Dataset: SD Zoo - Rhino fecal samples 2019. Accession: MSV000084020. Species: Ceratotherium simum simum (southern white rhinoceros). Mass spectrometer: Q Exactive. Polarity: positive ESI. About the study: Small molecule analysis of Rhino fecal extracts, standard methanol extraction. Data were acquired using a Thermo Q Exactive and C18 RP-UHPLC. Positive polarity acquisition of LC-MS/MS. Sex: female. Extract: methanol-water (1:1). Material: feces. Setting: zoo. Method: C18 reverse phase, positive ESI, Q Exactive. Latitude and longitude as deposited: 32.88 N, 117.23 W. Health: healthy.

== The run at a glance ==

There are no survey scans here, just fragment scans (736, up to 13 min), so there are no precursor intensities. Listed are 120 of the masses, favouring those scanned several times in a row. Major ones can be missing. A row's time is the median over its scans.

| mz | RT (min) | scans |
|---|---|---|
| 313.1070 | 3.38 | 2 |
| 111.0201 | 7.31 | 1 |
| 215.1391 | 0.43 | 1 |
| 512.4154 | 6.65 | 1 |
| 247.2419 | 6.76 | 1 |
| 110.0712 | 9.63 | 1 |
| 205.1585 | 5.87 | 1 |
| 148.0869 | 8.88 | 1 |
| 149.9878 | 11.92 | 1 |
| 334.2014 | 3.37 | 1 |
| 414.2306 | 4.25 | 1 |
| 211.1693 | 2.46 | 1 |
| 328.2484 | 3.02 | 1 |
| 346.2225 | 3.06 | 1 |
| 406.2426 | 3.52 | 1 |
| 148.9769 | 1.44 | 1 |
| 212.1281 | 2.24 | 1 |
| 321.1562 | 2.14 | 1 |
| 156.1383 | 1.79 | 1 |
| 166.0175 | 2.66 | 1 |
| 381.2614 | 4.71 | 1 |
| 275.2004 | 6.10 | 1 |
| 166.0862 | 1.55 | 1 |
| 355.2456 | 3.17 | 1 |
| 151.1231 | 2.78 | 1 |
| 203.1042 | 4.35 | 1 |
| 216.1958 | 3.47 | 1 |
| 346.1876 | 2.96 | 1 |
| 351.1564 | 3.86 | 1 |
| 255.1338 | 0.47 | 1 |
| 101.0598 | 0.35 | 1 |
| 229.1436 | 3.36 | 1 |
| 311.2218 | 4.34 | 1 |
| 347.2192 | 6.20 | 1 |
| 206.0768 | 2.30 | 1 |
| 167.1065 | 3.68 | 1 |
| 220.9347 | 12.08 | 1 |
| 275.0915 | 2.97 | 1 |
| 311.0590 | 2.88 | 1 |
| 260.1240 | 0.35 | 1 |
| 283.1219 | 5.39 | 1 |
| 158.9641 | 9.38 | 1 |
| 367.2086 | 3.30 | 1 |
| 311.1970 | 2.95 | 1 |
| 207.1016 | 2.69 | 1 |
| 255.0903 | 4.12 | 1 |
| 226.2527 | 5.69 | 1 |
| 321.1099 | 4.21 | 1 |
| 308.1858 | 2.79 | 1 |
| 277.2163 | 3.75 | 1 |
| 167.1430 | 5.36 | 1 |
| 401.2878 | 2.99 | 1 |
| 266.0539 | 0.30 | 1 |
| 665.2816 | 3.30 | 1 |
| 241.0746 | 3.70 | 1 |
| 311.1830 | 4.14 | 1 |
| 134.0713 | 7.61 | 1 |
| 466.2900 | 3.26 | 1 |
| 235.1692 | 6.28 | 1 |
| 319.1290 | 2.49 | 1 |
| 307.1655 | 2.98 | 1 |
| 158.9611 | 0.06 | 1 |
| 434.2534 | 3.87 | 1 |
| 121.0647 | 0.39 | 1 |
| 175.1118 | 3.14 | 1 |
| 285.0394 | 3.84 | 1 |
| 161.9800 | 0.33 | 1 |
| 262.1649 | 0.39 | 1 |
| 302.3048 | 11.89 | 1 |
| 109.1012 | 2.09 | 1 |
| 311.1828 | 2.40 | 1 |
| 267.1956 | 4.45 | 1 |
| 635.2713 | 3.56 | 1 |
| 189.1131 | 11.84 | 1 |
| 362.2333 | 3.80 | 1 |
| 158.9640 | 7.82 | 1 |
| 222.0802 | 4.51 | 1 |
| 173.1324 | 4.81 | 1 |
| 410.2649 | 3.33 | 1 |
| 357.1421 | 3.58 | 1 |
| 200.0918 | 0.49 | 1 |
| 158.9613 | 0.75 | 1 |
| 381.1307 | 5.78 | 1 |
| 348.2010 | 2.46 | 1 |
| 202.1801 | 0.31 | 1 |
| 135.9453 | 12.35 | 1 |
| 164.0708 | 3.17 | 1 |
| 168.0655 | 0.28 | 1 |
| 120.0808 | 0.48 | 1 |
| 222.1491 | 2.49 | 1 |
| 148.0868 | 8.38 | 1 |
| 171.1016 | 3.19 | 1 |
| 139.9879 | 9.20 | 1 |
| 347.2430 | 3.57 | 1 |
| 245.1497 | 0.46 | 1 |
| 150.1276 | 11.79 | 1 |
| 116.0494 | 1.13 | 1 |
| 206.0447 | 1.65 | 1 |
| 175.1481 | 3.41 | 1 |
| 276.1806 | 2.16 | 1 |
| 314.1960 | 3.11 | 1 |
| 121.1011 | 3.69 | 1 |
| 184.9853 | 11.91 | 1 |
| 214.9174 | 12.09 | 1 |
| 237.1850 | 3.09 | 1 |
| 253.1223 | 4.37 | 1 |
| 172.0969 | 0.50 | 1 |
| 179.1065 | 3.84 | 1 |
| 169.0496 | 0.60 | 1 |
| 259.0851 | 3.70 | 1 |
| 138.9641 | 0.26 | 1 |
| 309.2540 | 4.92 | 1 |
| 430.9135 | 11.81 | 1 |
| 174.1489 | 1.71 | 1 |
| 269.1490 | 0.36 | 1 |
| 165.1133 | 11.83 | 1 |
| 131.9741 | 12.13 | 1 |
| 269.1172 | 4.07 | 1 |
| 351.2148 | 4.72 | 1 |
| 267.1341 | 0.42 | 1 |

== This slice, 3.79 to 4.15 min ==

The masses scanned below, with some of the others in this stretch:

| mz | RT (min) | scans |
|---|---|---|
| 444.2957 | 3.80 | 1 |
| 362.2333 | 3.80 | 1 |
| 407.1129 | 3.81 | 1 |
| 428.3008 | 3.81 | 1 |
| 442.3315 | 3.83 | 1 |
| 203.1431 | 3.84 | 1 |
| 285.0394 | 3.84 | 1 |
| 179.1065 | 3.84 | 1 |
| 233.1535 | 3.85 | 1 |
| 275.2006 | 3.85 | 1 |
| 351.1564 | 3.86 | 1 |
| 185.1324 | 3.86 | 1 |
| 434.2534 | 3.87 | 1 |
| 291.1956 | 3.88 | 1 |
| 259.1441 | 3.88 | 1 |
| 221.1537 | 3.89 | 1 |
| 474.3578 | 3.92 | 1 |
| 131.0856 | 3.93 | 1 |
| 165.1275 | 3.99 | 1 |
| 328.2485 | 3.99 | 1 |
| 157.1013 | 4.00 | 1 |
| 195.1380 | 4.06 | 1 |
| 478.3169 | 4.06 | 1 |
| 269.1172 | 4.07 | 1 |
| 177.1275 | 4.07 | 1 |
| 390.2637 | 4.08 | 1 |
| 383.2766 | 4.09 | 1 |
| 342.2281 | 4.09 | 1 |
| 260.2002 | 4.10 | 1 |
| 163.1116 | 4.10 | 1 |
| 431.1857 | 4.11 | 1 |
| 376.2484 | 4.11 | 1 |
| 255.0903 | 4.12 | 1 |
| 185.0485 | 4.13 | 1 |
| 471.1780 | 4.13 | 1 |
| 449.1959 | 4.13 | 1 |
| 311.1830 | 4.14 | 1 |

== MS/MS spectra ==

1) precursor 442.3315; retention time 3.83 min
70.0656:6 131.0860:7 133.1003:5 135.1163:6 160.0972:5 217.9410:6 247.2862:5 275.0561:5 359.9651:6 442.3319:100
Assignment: Ion formula C28H44NO3+; adduct and structure open.
Peaks: 70.0656 C4H8N+; 131.0860 C10H11+; 133.1003 C10H13+; 135.1163 C10H15+; 160.0972 C7H14NO3+; 442.3319 C28H44NO3+ (precursor)

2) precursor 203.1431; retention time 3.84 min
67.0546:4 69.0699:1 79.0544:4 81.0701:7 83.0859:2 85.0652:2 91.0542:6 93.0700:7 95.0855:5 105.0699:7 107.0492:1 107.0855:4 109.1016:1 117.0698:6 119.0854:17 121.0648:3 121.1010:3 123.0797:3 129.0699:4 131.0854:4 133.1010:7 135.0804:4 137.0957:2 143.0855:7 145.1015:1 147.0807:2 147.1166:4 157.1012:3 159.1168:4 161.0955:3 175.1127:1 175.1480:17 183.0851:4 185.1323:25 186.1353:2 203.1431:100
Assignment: Ion formula C14H19O+; adduct and structure open.
Peaks: 67.0546 C5H7+ loss of C9H12O; 69.0699 C5H9+ loss of C9H10O; 79.0544 C6H7+ loss of C8H12O; 81.0701 C6H9+ loss of C8H10O; 83.0859 C6H11+ loss of C8H8O; 85.0652 C5H9O+ loss of C9H10; 91.0542 C7H7+ loss of C7H12O; 93.0700 C7H9+ loss of C7H10O; 95.0855 C7H11+ loss of C7H8O; 105.0699 C8H9+ loss of C6H10O; 107.0492 C7H7O+ loss of C7H12; 107.0855 C8H11+ loss of C6H8O; 109.1016 C8H13+ loss of C6H6O; 117.0698 C9H9+ loss of C5H10O; 119.0854 C9H11+ loss of C5H8O; 121.0648 C8H9O+ loss of C6H10; 121.1010 C9H13+ loss of C5H6O; 123.0797 C8H11O+ loss of C6H8; 129.0699 C10H9+ loss of C4H10O; 131.0854 C10H11+ loss of C4H8O; 133.1010 C10H13+ loss of C4H6O; 135.0804 C9H11O+ loss of C5H8; 137.0957 C9H13O+ loss of C5H6; 143.0855 C11H11+ loss of C3H8O; 145.1015 C11H13+ loss of C3H6O; 147.0807 C10H11O+ loss of C4H8; 147.1166 C11H15+ loss of C3H4O; 157.1012 C12H13+ loss of C2H6O; 159.1168 C12H15+ loss of C2H4O; 161.0955 C11H13O+ loss of C3H6; 175.1127 C12H15O+ loss of C2H4; 175.1480 C13H19+ loss of CO; 185.1323 C14H17+ loss of H2O; 203.1431 C14H19O+ (precursor)

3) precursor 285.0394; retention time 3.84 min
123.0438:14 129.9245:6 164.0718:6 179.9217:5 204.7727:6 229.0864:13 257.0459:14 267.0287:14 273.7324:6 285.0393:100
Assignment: Ion formula C15H9O6+; adduct and structure open.

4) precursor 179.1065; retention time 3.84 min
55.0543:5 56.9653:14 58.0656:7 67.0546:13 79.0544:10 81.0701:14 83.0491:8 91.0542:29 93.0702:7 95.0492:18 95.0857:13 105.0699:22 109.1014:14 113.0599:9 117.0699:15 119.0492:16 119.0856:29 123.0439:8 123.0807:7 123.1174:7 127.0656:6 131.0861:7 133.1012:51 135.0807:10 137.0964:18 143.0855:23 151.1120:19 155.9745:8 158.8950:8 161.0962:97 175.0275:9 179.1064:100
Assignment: Likely formula C11H14O2 ([M+H]+, ion C11H15O2+).
Peaks: 55.0543 C4H7+ loss of C7H8O2; 67.0546 C5H7+ loss of C6H8O2; 79.0544 C6H7+ loss of C5H8O2; 81.0701 C6H9+ loss of C5H6O2; 83.0491 C5H7O+ loss of C6H8O; 91.0542 C7H7+ loss of C4H8O2; 93.0702 C7H9+ loss of C4H6O2; 95.0492 C6H7O+ loss of C5H8O; 95.0857 C7H11+ loss of C4H4O2; 105.0699 C8H9+ loss of C3H6O2; 109.1014 C8H13+ loss of C3H2O2; 113.0599 C6H9O2+ loss of C5H6; 117.0699 C9H9+ loss of C2H6O2; 119.0492 C8H7O+ loss of C3H8O; 119.0856 C9H11+ loss of C2H4O2; 123.0439 C7H7O2+ loss of C4H8; 123.0807 C8H11O+ loss of C3H4O; 123.1174 C9H15+ loss of C2O2; 131.0861 C10H11+ loss of CH4O2; 133.1012 C10H13+ loss of CH2O2; 135.0807 C9H11O+ loss of C2H4O; 137.0964 C9H13O+ loss of C2H2O; 143.0855 C11H11+ loss of 2 H2O; 151.1120 C10H15O+ loss of CO; 161.0962 C11H13O+ loss of H2O; 179.1064 C11H15O2+ (precursor)

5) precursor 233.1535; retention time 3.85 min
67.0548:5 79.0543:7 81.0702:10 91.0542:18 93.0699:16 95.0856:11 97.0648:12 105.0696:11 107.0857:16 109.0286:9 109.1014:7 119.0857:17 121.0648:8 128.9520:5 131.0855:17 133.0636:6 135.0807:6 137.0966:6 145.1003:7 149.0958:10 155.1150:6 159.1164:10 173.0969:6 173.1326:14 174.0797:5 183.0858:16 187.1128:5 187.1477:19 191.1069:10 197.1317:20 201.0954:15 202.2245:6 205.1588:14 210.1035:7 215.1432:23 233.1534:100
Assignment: Ion formula C15H21O2+; adduct and structure open.
Peaks: 67.0548 C5H7+ loss of C10H14O2; 79.0543 C6H7+ loss of C9H14O2; 81.0702 C6H9+ loss of C9H12O2; 91.0542 C7H7+ loss of C8H14O2; 93.0699 C7H9+ loss of C8H12O2; 95.0856 C7H11+ loss of C8H10O2; 97.0648 C6H9O+ loss of C9H12O; 105.0696 C8H9+ loss of C7H12O2; 107.0857 C8H11+ loss of C7H10O2; 109.0286 C6H5O2+ loss of C9H16; 109.1014 C8H13+ loss of C7H8O2; 119.0857 C9H11+ loss of C6H10O2; 121.0648 C8H9O+ loss of C7H12O; 131.0855 C10H11+ loss of C5H10O2; 135.0807 C9H11O+ loss of C6H10O; 137.0966 C9H13O+ loss of C6H8O; 145.1003 C11H13+ loss of C4H8O2; 149.0958 C10H13O+ loss of C5H8O; 159.1164 C12H15+ loss of C3H6O2; 173.0969 C12H13O+ loss of C3H8O; 173.1326 C13H17+ loss of C2H4O2; 187.1477 C14H19+ loss of CH2O2; 191.1069 C12H15O2+ loss of C3H6; 197.1317 C15H17+ loss of 2 H2O; 205.1588 C14H21O+ loss of CO; 215.1432 C15H19O+ loss of H2O; 233.1534 C15H21O2+ (precursor)

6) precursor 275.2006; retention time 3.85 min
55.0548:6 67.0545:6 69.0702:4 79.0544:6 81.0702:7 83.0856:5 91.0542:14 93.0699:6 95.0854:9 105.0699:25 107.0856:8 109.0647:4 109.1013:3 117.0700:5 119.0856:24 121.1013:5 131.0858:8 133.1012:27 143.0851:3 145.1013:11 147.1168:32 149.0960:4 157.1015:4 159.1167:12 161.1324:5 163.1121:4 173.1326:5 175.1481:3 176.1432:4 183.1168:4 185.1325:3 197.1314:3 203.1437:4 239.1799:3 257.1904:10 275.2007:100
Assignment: Ion formula C18H27O2+; adduct and structure open. Class: Fatty Acyls.
Peaks: 55.0548 C4H7+; 67.0545 C5H7+; 69.0702 C5H9+; 79.0544 C6H7+ loss of C12H20O2; 81.0702 C6H9+ loss of C12H18O2; 83.0856 C6H11+ loss of C12H16O2; 91.0542 C7H7+ loss of C11H20O2; 93.0699 C7H9+ loss of C11H18O2; 95.0854 C7H11+ loss of C11H16O2; 105.0699 C8H9+ loss of C10H18O2; 107.0856 C8H11+ loss of C10H16O2; 109.0647 C7H9O+ loss of C11H18O; 109.1013 C8H13+ loss of C10H14O2; 117.0700 C9H9+ loss of C9H18O2; 119.0856 C9H11+ loss of C9H16O2; 121.1013 C9H13+ loss of C9H14O2; 131.0858 C10H11+ loss of C8H16O2; 133.1012 C10H13+ loss of C8H14O2; 143.0851 C11H11+ loss of C7H16O2; 145.1013 C11H13+ loss of C7H14O2; 147.1168 C11H15+ loss of C7H12O2; 149.0960 C10H13O+ loss of C8H14O; 157.1015 C12H13+ loss of C6H14O2; 159.1167 C12H15+ loss of C6H12O2; 161.1324 C12H17+ loss of C6H10O2; 163.1121 C11H15O+ loss of C7H12O; 173.1326 C13H17+ loss of C5H10O2; 175.1481 C13H19+ loss of C5H8O2; 185.1325 C14H17+ loss of C4H10O2; 203.1437 C14H19O+ loss of C4H8O; 239.1799 C18H23+ loss of 2 H2O; 257.1904 C18H25O+ loss of H2O; 275.2007 C18H27O2+ (precursor)

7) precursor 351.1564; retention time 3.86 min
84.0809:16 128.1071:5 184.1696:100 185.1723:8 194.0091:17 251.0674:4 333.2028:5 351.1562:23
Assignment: Likely formula C18H26N2OS2 ([M+H]+, ion C18H27N2OS2+).
Structure candidates for C18H26N2OS2 [M+H]+, most likely first: CC1(C)CC(O)CC(C)(C)N1CCSc1nc2ccccc2s1 (in silico) 0.21; something else 0.79
Peaks: 84.0809 C5H10N+; 128.1071 C7H14NO+; 184.1696 C11H22NO+ loss of C7H5NS2; 194.0091 C9H8NS2+ loss of C9H19NO; 251.0674 C12H15N2S2+ loss of C6H12O; 351.1562 C18H27N2OS2+ (precursor)

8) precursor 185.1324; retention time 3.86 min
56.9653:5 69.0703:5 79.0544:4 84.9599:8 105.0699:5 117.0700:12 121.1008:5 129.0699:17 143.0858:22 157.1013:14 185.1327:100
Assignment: Ion formula C14H17+; adduct and structure open.
Peaks: 69.0703 C5H9+ loss of C9H8; 79.0544 C6H7+ loss of C8H10; 105.0699 C8H9+ loss of C6H8; 117.0700 C9H9+ loss of C5H8; 121.1008 C9H13+ loss of C5H4; 129.0699 C10H9+ loss of C4H8; 143.0858 C11H11+ loss of C3H6; 157.1013 C12H13+ loss of C2H4; 185.1327 C14H17+ (precursor)

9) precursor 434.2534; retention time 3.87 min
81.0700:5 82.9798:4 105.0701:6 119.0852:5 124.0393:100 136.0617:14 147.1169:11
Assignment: Small ions: 147.1169 C11H15+, 136.0617 C5H6N5+, 124.0393 C6H6NO2+, 119.0852 C9H11+, 105.0701 C8H9+.

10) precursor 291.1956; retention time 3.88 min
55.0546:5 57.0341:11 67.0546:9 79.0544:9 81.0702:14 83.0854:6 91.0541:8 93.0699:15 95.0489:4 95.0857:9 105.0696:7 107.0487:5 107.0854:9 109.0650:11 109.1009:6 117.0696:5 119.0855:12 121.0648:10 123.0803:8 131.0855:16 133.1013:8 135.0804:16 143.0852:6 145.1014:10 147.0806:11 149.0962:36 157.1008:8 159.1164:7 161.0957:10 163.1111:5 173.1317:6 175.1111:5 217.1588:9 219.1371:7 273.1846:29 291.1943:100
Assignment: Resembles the [M+H-2H2O]+ spectrum of FA 18:2;O3 (m/z 293.2111); the precursor differs by -H2. That gives C18H27O3+. The scaffold is a hypothesis.
Peaks: 55.0546 C4H7+; 67.0546 C5H7+; 79.0544 C6H7+; 81.0702 C6H9+; 83.0854 C6H11+; 91.0541 C7H7+; 93.0699 C7H9+ loss of C11H18O3; 95.0489 C6H7O+ loss of C12H20O2; 95.0857 C7H11+ loss of C11H16O3; 105.0696 C8H9+ loss of C10H18O3; 107.0487 C7H7O+ loss of C11H20O2; 107.0854 C8H11+ loss of C10H16O3; 109.0650 C7H9O+ loss of C11H18O2; 109.1009 C8H13+ loss of C10H14O3; 117.0696 C9H9+ loss of C9H18O3; 119.0855 C9H11+ loss of C9H16O3; 121.0648 C8H9O+ loss of C10H18O2; 123.0803 C8H11O+ loss of C10H16O2; 131.0855 C10H11+ loss of C8H16O3; 133.1013 C10H13+ loss of C8H14O3; 135.0804 C9H11O+ loss of C9H16O2; 143.0852 C11H11+ loss of C7H16O3; 145.1014 C11H13+ loss of C7H14O3; 147.0806 C10H11O+ loss of C8H16O2; 149.0962 C10H13O+ loss of C8H14O2; 157.1008 C12H13+ loss of C6H14O3; 159.1164 C12H15+ loss of C6H12O3; 161.0957 C11H13O+ loss of C7H14O2; 163.1111 C11H15O+ loss of C7H12O2; 173.1317 C13H17+ loss of C5H10O3; 273.1846 C18H25O2+ loss of H2O; 291.1943 C18H27O3+ (precursor)

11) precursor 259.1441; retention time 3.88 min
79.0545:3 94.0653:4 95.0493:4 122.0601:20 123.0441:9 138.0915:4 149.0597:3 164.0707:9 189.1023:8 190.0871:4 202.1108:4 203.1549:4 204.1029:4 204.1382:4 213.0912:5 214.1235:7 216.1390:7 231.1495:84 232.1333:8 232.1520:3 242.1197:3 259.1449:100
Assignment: Ion formula C15H19N2O2+; adduct and structure open.
Peaks: 94.0653 C6H8N+ loss of C9H11NO2; 95.0493 C6H7O+ loss of C9H12N2O; 122.0601 C7H8NO+ loss of C8H11NO; 123.0441 C7H7O2+ loss of C8H12N2; 138.0915 C8H12NO+ loss of C7H7NO; 164.0707 C9H10NO2+ loss of C6H9N; 189.1023 C11H13N2O+ loss of C4H6O; 190.0871 C11H12NO2+ loss of C4H7N; 203.1549 C13H19N2+ loss of C2O2; 204.1029 C12H14NO2+ loss of C3H5N; 204.1382 C13H18NO+ loss of C2HNO; 213.0912 C14H13O2+ loss of CH6N2; 214.1235 C14H16NO+ loss of CH3NO; 216.1390 C14H18NO+ loss of HNCO; 231.1495 C14H19N2O+ loss of CO; 232.1333 C14H18NO2+ loss of HCN; 259.1449 C15H19N2O2+ (precursor)

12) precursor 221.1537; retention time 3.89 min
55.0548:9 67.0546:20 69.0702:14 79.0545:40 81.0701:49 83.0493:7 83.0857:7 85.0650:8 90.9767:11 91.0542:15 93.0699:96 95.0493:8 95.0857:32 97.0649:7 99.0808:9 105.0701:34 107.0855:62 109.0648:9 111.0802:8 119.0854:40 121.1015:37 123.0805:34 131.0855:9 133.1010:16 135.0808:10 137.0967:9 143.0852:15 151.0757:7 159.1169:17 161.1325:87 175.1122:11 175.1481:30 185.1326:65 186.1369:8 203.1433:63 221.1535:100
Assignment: Ion formula C14H21O2+; adduct and structure open.
Peaks: 55.0548 C4H7+ loss of C10H14O2; 67.0546 C5H7+ loss of C9H14O2; 69.0702 C5H9+ loss of C9H12O2; 79.0545 C6H7+ loss of C8H14O2; 81.0701 C6H9+ loss of C8H12O2; 83.0493 C5H7O+ loss of C9H14O; 83.0857 C6H11+ loss of C8H10O2; 85.0650 C5H9O+ loss of C9H12O; 91.0542 C7H7+ loss of C7H14O2; 93.0699 C7H9+ loss of C7H12O2; 95.0493 C6H7O+ loss of C8H14O; 95.0857 C7H11+ loss of C7H10O2; 97.0649 C6H9O+ loss of C8H12O; 99.0808 C6H11O+ loss of C8H10O; 105.0701 C8H9+ loss of C6H12O2; 107.0855 C8H11+ loss of C6H10O2; 109.0648 C7H9O+ loss of C7H12O; 111.0802 C7H11O+ loss of C7H10O; 119.0854 C9H11+ loss of C5H10O2; 121.1015 C9H13+ loss of C5H8O2; 123.0805 C8H11O+ loss of C6H10O; 131.0855 C10H11+ loss of C4H10O2; 133.1010 C10H13+ loss of C4H8O2; 135.0808 C9H11O+ loss of C5H10O; 137.0967 C9H13O+ loss of C5H8O; 143.0852 C11H11+; 151.0757 C9H11O2+ loss of C5H10; 159.1169 C12H15+ loss of C2H6O2; 161.1325 C12H17+ loss of C2H4O2; 175.1122 C12H15O+ loss of C2H6O; 175.1481 C13H19+ loss of CH2O2; 185.1326 C14H17+ loss of 2 H2O; 203.1433 C14H19O+ loss of H2O; 221.1535 C14H21O2+ (precursor)

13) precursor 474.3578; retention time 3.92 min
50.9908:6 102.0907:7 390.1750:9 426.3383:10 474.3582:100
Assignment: Tentative composition C29H48NO4+.

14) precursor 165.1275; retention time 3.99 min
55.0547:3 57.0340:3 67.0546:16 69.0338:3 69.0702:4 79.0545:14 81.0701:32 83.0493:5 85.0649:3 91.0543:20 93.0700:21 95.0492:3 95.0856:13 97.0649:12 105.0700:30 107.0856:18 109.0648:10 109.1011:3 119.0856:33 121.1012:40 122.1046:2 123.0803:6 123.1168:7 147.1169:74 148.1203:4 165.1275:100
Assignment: Likely formula C11H16O ([M+H]+, ion C11H17O+).
Structure candidates for C11H16O [M+H]+, most likely first: bicyclo[5.3.1]undec-7-en-2-one, O=C1CCCCC2=CCCC1C2 0.10; something else 0.90
Peaks: 57.0340 C3H5O+ loss of C8H12; 67.0546 C5H7+ loss of C6H10O; 69.0702 C5H9+ loss of C6H8O; 79.0545 C6H7+ loss of C5H10O; 81.0701 C6H9+ loss of C5H8O; 83.0493 C5H7O+ loss of C6H10; 91.0543 C7H7+ loss of C4H10O; 93.0700 C7H9+ loss of C4H8O; 95.0492 C6H7O+ loss of C5H10; 95.0856 C7H11+ loss of C4H6O; 97.0649 C6H9O+ loss of C5H8; 105.0700 C8H9+ loss of C3H8O; 107.0856 C8H11+ loss of C3H6O; 109.0648 C7H9O+ loss of C4H8; 119.0856 C9H11+ loss of C2H6O; 121.1012 C9H13+ loss of C2H4O; 123.0803 C8H11O+ loss of C3H6; 123.1168 C9H15+ loss of C2H2O; 147.1169 C11H15+ loss of H2O; 165.1275 C11H17O+ (precursor)

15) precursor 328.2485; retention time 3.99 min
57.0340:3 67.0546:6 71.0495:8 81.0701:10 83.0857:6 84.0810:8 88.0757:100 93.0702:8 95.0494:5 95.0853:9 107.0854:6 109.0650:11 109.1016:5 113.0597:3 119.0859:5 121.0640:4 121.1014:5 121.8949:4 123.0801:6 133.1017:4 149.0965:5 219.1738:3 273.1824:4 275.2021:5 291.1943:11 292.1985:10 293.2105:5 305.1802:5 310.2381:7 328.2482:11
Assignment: Ion formula C18H34NO4+; adduct and structure open.
Peaks: 67.0546 C5H7+; 71.0495 C4H7O+; 81.0701 C6H9+; 83.0857 C6H11+; 93.0702 C7H9+; 95.0494 C6H7O+; 95.0853 C7H11+; 107.0854 C8H11+; 109.0650 C7H9O+; 109.1016 C8H13+; 119.0859 C9H11+; 121.1014 C9H13+; 123.0801 C8H11O+; 133.1017 C10H13+; 149.0965 C10H13O+; 293.2105 C18H29O3+ loss of H2O + NH3; 310.2381 C18H32NO3+ loss of H2O; 328.2482 C18H34NO4+ (precursor)

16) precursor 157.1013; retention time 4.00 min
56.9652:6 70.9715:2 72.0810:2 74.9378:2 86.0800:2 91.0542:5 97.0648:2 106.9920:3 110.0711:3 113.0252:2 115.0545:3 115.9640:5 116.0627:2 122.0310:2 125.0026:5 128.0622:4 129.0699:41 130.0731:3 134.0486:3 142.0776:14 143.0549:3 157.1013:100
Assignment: Ion formula C12H13+; adduct and structure open.
Peaks: 91.0542 C7H7+ loss of C5H6; 115.0545 C9H7+ loss of C3H6; 128.0622 C10H8+•; 129.0699 C10H9+ loss of C2H4; 142.0776 C11H10+•; 157.1013 C12H13+ (precursor)

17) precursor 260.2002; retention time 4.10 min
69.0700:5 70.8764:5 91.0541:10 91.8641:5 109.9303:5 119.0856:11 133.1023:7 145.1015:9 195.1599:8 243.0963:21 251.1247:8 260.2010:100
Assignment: Small ions: 145.1015 C11H13+, 119.0856 C9H11+, 91.0541 C7H7+, 69.0700 C5H9+. Possible markers: 91.0541 (benzyl or tropylium).

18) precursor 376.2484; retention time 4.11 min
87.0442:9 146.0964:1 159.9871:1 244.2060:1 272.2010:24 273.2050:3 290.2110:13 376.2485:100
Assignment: Tentative composition C22H34NO4+.
Peaks: 87.0442 C4H7O2+; 146.0964 C10H12N+; 244.2060 C17H26N+ loss of C5H8O4; 272.2010 C18H26NO+ loss of C4H8O3; 290.2110 C18H28NO2+ loss of C4H6O2; 376.2485 C22H34NO4+ (precursor)

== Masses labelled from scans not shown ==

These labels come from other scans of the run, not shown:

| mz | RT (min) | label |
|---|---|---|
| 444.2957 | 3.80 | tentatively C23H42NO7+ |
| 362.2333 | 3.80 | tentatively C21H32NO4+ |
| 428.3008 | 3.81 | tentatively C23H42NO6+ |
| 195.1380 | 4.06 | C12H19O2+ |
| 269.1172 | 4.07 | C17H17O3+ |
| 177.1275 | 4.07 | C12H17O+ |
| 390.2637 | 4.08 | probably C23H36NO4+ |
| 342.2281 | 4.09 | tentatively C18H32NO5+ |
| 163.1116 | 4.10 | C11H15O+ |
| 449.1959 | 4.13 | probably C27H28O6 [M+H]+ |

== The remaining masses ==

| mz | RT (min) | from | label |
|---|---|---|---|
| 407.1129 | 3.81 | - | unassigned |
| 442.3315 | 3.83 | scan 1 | C28H44NO3+ |
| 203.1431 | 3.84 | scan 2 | C14H19O+ |
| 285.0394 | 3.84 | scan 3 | probably C15H9O6+ |
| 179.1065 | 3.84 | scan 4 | probably C11H14O2 [M+H]+ |
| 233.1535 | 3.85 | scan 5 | C15H21O2+ |
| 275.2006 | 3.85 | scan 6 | C18H27O2+ |
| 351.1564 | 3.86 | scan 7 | probably C18H26N2OS2 [M+H]+ |
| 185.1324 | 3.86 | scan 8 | C14H17+ |
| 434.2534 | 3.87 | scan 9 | unassigned |
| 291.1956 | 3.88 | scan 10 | C18H27O3+ |
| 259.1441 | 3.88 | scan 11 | C15H19N2O2+ |
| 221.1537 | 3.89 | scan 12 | C14H21O2+ |
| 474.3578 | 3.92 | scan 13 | tentatively C29H48NO4+ |
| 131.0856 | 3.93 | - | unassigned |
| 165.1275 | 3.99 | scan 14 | probably C11H16O [M+H]+ |
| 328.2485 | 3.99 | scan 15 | C18H34NO4+ |
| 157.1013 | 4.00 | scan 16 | C12H13+ |
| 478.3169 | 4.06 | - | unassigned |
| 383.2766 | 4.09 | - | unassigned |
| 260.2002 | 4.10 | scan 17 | unassigned |
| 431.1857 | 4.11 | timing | probably [M+H-H2O]+ of the molecule that gives 449.1959 (C27H28O6) |
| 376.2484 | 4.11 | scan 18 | tentatively C22H34NO4+ |
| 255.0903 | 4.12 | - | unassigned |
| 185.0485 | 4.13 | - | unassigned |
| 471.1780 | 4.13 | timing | probably [M+Na]+ of the molecule that gives 449.1959 (C27H28O6) |
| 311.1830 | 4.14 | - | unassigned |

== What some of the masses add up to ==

- At 4.13 min, 3 masses probably come from one molecule, C27H28O6: 449.1959 [M+H]+, 471.1780 [M+Na]+ and 431.1857 [M+H-H2O]+.